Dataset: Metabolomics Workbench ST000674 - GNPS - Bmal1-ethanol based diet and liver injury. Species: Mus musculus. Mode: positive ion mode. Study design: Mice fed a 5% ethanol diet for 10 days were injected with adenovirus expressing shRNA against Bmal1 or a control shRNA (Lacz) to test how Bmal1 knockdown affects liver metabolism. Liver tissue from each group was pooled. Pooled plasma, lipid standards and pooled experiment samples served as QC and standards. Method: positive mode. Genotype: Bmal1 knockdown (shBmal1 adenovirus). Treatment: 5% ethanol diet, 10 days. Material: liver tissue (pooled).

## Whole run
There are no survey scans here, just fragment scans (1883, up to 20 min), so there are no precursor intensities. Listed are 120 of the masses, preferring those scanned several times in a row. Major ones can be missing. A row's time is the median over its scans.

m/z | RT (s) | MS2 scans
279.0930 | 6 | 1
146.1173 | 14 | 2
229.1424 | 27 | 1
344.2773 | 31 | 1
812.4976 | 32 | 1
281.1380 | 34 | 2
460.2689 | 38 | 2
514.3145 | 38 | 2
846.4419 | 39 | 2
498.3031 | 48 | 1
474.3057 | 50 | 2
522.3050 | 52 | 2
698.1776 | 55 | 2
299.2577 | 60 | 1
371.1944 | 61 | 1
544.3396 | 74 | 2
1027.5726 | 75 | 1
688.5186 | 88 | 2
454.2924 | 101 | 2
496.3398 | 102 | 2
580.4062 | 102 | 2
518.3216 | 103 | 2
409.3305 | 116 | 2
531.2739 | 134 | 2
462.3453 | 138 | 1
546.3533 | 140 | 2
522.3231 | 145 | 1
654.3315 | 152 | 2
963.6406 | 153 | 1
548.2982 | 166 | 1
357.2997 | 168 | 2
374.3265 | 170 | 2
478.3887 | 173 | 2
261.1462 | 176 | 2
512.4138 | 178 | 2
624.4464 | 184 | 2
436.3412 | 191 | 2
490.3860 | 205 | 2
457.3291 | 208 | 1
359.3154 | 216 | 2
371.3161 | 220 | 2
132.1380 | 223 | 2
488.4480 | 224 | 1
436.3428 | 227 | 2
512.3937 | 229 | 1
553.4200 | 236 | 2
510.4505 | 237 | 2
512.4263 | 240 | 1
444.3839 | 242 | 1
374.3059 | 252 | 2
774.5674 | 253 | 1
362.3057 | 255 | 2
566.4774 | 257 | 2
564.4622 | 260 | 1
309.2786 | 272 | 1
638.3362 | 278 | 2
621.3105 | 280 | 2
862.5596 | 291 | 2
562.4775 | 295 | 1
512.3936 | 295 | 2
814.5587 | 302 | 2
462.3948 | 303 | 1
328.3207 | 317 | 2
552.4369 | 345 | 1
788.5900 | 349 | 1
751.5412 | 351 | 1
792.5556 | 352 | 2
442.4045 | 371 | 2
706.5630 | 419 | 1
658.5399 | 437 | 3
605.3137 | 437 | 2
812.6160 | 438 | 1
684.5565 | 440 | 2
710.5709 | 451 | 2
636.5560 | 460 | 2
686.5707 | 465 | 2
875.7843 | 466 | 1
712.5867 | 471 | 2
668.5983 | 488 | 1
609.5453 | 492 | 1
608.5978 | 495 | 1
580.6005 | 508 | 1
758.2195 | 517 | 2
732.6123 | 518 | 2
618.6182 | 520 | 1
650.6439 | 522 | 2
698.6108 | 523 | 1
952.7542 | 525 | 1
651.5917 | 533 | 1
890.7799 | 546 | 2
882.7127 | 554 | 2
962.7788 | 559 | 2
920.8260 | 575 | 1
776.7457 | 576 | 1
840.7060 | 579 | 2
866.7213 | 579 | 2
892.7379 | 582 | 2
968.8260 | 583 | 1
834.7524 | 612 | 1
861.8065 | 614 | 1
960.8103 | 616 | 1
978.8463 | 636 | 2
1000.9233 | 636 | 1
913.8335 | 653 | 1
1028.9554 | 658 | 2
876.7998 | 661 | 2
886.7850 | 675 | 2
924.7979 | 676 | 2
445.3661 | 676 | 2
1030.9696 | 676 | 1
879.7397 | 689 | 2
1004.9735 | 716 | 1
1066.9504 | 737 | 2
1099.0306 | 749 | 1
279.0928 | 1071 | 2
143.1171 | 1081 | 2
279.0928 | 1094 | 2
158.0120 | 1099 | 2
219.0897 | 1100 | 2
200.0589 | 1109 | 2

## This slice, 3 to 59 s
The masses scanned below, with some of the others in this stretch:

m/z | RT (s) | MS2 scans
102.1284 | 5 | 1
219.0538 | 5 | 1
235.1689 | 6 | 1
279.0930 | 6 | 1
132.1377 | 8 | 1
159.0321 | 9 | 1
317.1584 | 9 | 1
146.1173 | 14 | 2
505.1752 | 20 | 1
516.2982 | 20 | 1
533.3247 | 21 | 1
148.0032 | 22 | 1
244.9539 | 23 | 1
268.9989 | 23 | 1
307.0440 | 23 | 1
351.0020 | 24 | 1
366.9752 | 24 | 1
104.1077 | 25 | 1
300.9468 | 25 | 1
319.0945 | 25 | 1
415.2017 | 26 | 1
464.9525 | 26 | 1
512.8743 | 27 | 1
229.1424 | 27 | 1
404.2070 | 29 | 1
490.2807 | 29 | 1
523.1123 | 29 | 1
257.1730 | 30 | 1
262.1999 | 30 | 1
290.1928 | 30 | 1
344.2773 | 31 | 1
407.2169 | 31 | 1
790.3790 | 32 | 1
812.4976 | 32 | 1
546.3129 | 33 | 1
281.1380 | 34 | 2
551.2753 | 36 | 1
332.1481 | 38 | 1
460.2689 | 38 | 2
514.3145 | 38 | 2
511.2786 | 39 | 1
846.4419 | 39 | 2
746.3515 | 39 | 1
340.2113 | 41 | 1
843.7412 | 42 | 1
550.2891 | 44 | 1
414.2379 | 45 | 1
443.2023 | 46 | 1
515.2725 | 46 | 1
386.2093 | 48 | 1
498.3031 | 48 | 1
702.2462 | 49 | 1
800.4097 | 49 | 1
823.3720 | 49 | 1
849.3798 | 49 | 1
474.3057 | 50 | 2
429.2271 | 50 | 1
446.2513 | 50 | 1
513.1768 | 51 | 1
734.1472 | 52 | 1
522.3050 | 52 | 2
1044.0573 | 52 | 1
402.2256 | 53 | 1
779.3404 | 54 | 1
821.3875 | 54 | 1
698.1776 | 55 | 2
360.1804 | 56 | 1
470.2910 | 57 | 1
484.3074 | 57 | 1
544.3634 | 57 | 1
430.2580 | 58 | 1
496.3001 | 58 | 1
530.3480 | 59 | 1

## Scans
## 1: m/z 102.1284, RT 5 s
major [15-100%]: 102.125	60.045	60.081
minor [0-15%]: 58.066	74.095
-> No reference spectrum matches. Formula: undetermined. Losses from the precursor: C3H6 to 60.081. By mass alone: 60.081 C3H10N+, 58.066 C3H8N+.

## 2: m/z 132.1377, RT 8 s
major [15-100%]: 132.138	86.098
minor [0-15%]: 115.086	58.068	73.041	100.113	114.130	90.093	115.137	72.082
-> Ion formula probably C7H18NO+. This spectrum alone may not be enough to confirm it.

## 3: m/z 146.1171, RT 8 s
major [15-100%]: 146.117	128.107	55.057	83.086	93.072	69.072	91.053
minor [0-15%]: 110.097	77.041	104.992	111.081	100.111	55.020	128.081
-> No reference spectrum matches. Formula: undetermined. Losses from the precursor: H2O to 128.107, H2O + NH3 to 111.081, 2 H2O to 110.097. By mass alone: 100.111 C6H14N+, 83.086 C6H11+.

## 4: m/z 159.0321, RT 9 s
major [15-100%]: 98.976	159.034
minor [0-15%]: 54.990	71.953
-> Likely inorganic or metal-containing ion. Estimated probability 0.80.

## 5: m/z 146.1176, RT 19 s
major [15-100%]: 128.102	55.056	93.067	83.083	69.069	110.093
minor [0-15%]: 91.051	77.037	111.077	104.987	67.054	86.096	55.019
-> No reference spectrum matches. Formula: undetermined. By mass alone: 69.069 C5H9+.

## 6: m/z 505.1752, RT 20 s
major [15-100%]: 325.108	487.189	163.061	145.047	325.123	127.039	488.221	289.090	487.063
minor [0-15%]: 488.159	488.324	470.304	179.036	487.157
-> C18H33O16+; most likely C18H32O16 as [M+H]+. No structure assigned.

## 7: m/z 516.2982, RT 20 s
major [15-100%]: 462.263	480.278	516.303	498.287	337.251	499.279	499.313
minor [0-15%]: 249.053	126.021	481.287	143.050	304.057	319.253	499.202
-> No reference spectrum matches. Formula: undetermined. Losses from the precursor: H2O to 498.287, 2 H2O to 480.278.

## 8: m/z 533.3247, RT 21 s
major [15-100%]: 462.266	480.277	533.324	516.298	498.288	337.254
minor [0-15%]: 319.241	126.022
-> Putatively Taurocholic acid (C26H45NO7S, [M+NH4]+): CC(CCC(O)=NCCS(=O)(=O)O)C1CCC2C3C(O)CC4CC(O)CCC4(C)C3CC(O)C12C.
Annotated peaks:
  533.324 = precursor
  516.298 = C26H46NO7S+ (loss of NH3)
  498.288 = C26H44NO6S+ (loss of H2O + NH3)
  480.277 = C26H42NO5S+ (loss of 2 H2O + NH3)
  462.266 = C26H40NO4S+
  126.022 = C2H8NO3S+

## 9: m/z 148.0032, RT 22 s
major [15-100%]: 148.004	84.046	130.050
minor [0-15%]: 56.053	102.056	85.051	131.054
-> Ion formula probably C2H7NNaO3S+. This spectrum alone may not be enough to confirm it.

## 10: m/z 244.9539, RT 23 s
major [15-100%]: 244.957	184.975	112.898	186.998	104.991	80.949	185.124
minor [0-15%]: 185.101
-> Likely inorganic or metal-containing ion. Estimated probability 0.80.

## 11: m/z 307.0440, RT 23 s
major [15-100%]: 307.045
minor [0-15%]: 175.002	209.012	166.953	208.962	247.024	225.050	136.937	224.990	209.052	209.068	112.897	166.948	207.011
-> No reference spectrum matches. Formula: undetermined. Losses from the precursor: C2H4O2 to 247.024, H3PO4 to 209.068, C5H8O4 to 175.002.

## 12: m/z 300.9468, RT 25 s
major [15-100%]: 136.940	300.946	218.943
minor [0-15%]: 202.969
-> Likely inorganic or metal-containing ion. Estimated probability 0.80.

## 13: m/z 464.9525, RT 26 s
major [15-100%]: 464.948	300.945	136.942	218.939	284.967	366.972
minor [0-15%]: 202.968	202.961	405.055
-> Likely inorganic or metal-containing ion. Estimated probability 0.80.

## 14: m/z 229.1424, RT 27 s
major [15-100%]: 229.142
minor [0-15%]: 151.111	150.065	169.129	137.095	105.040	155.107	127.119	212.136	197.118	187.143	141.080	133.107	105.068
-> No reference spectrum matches. Formula: undetermined. By mass alone: 155.107 C9H15O2+.

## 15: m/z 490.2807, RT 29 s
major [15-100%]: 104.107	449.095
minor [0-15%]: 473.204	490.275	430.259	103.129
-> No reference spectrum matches. Tentative formulas, best first: C27H40NO7+, score 0.16. Losses from the precursor: C2H4O2 to 430.259. By mass alone: 104.107 C5H14NO+. Often a marker: 104.107 (choline); isomers are possible.

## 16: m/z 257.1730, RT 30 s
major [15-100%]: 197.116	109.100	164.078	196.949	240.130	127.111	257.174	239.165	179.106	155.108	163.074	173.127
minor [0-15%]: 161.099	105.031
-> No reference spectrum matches. Formula: undetermined.

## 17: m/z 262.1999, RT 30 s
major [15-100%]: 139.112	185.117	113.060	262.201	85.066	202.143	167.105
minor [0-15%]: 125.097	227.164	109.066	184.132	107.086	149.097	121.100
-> Ion formula probably C13H28NO4+. Estimated probability 0.79.
Annotated peaks:
  262.201 = precursor
  227.164 = C13H23O3+ (loss of H2O + NH3)
  202.143 = C10H20NO3+ (loss of C3H8O)
  185.117 = C10H17O3+
  149.097 = C10H13O+
  139.112 = C9H15O+
  125.097 = C8H13O+
  113.060 = C6H9O2+
  107.086 = C8H11+
  85.066 = C5H9O+ (loss of C8H19NO3)

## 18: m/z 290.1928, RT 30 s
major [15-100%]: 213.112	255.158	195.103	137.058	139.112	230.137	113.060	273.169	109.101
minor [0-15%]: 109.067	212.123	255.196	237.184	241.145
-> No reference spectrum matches. Formula: undetermined. By mass alone: 109.101 C8H13+.

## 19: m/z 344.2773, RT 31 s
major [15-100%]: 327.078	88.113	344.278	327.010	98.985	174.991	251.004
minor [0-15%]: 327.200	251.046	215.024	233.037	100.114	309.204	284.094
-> The ion is C19H38NO4+. Some main peaks are unassigned, so the spectrum may be mixed.

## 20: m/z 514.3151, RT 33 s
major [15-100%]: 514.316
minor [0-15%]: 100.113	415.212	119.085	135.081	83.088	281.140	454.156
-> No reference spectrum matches. Tentative formulas, best first: C30H44NO6+, score 0.66. Under C30H44NO6+: peaks explained: 415.212 C24H31O6+, 135.081 C9H11O+, 119.085 C9H11+, 100.113 C6H14N+.

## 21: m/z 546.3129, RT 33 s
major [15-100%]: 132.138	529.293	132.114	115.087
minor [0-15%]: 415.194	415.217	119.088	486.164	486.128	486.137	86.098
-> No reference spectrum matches. Formula: undetermined. By mass alone: 132.138 C7H18NO+, 132.114 C5H14N3O+, 115.087 C5H11N2O+.

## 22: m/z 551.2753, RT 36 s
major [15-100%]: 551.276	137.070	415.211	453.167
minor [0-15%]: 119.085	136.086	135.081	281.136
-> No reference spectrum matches. Formula: undetermined. By mass alone: 135.081 C9H11O+, 119.085 C9H11+.

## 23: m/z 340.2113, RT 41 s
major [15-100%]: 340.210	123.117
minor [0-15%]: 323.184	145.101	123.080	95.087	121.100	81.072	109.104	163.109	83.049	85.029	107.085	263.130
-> C18H30NO5+; most likely C18H26O5 as [M+NH4]+. No structure assigned. Estimated probability 0.84.
Annotated peaks:
  340.210 = precursor
  323.184 = C18H27O5+ (loss of NH3)
  145.101 = C11H13+ (loss of C7H17NO5)
  123.117 = C9H15+
  123.080 = C8H11O+
  121.100 = C9H13+
  107.085 = C8H11+
  85.029 = C4H5O2+
  83.049 = C5H7O+

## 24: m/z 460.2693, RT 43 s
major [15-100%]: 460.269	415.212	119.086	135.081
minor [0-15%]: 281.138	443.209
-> Ion formula probably C26H38NO6+. Estimated probability 0.59.
Annotated peaks:
  460.269 = precursor
  415.212 = C24H31O6+ (loss of C2H7N)
  281.138 = C15H21O5+ (loss of C11H17NO)
  135.081 = C9H11O+
  119.086 = C9H11+

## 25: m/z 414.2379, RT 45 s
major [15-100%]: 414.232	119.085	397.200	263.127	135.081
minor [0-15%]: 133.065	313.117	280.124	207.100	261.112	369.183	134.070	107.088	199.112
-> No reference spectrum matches. Tentative formulas, best first: C23H32N3O4+, score 0.48. By mass alone: 135.081 C9H11O+, 119.085 C9H11+.

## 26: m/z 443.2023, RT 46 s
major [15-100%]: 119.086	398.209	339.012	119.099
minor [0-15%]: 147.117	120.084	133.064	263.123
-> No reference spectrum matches. Tentative formulas, best first: C18H36O10P+, score 0.11. By mass alone: 147.117 C11H15+, 119.086 C9H11+.

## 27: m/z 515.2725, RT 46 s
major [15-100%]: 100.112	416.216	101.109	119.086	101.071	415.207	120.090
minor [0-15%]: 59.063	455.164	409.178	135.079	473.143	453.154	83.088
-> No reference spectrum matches. Formula: undetermined. By mass alone: 119.086 C9H11+, 101.071 C4H9N2O+, 100.112 C6H14N+.

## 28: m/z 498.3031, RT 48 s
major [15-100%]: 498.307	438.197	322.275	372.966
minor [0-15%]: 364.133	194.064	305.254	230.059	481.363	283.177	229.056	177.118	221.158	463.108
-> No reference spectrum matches. Formula: undetermined.

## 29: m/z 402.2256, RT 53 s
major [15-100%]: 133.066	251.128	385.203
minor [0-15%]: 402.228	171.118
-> Ion formula probably C23H32NO5+. Estimated probability 0.67.
Annotated peaks:
  402.228 = precursor
  385.203 = C23H29O5+ (loss of NH3)
  251.128 = C14H19O4+ (loss of C9H13NO)
  133.066 = C9H9O+

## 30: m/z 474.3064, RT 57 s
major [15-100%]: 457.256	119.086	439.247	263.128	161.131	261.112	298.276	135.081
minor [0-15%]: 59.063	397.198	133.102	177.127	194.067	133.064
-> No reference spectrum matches. Formula: undetermined. Losses from the precursor: C6H8O6 to 298.276. By mass alone: 135.081 C9H11O+, 119.086 C9H11+.

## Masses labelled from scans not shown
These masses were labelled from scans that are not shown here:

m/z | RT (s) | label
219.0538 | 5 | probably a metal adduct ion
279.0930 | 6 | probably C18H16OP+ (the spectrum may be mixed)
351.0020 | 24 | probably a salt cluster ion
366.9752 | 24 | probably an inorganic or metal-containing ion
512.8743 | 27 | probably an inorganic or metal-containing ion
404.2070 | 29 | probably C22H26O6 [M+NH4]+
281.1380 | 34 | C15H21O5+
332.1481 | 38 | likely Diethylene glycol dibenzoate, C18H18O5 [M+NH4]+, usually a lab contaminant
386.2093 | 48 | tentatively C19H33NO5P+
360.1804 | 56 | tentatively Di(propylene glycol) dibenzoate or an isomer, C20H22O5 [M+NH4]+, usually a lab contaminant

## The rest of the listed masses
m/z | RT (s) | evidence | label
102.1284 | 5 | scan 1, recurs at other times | no label (perhaps background, or a peak's tail)
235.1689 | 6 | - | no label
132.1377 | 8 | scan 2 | tentatively C7H18NO+
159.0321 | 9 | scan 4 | probably an inorganic or metal-containing ion
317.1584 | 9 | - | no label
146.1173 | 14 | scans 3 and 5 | no label
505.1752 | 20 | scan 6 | probably C18H32O16 [M+H]+
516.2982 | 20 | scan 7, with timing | probably [M+H]+ of the molecule that gives 533.3247 (putatively Taurocholic acid)
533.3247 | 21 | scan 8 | putatively Taurocholic acid, C26H45NO7S [M+NH4]+
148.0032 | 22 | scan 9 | tentatively C2H7NNaO3S+
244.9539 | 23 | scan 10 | probably an inorganic or metal-containing ion
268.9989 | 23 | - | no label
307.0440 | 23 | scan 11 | no label
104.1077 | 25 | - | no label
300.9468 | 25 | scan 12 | probably an inorganic or metal-containing ion
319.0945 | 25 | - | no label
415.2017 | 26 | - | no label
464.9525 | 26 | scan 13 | probably an inorganic or metal-containing ion
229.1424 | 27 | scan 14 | no label
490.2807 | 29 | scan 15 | no label
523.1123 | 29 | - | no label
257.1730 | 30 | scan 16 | no label
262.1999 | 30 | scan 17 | tentatively C13H28NO4+
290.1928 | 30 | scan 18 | no label
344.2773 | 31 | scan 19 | probably C19H38NO4+ (the spectrum may be mixed)
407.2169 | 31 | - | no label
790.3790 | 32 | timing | probably [2M+NH4]+ of the molecule that gives 404.2070 (C22H26O6)
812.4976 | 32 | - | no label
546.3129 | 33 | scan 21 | no label
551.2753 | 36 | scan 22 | no label
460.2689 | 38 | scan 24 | tentatively C26H38NO6+
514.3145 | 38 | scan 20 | no label
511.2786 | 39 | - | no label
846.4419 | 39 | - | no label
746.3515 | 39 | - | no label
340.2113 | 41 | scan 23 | probably C18H26O5 [M+NH4]+
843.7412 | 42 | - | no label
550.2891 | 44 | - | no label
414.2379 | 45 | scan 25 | no label
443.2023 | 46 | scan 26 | no label
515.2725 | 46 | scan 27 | no label
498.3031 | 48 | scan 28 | no label
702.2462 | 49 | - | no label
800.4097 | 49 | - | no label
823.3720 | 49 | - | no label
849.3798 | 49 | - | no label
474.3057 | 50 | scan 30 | no label
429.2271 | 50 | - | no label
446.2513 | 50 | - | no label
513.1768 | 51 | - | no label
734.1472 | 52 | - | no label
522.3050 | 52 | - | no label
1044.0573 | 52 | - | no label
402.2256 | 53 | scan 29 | tentatively C23H32NO5+
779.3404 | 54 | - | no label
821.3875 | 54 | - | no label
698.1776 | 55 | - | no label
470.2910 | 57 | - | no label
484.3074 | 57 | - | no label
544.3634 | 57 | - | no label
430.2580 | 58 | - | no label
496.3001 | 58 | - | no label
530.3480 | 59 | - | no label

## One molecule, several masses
- At 21 s, 2 masses probably come from one molecule, putatively Taurocholic acid (C26H45NO7S): 533.3247 [M+NH4]+ and 516.2982 [M+H]+.
- At 29 s, 2 masses probably come from one molecule, C22H26O6: 404.2070 [M+NH4]+ and 790.3790 [2M+NH4]+.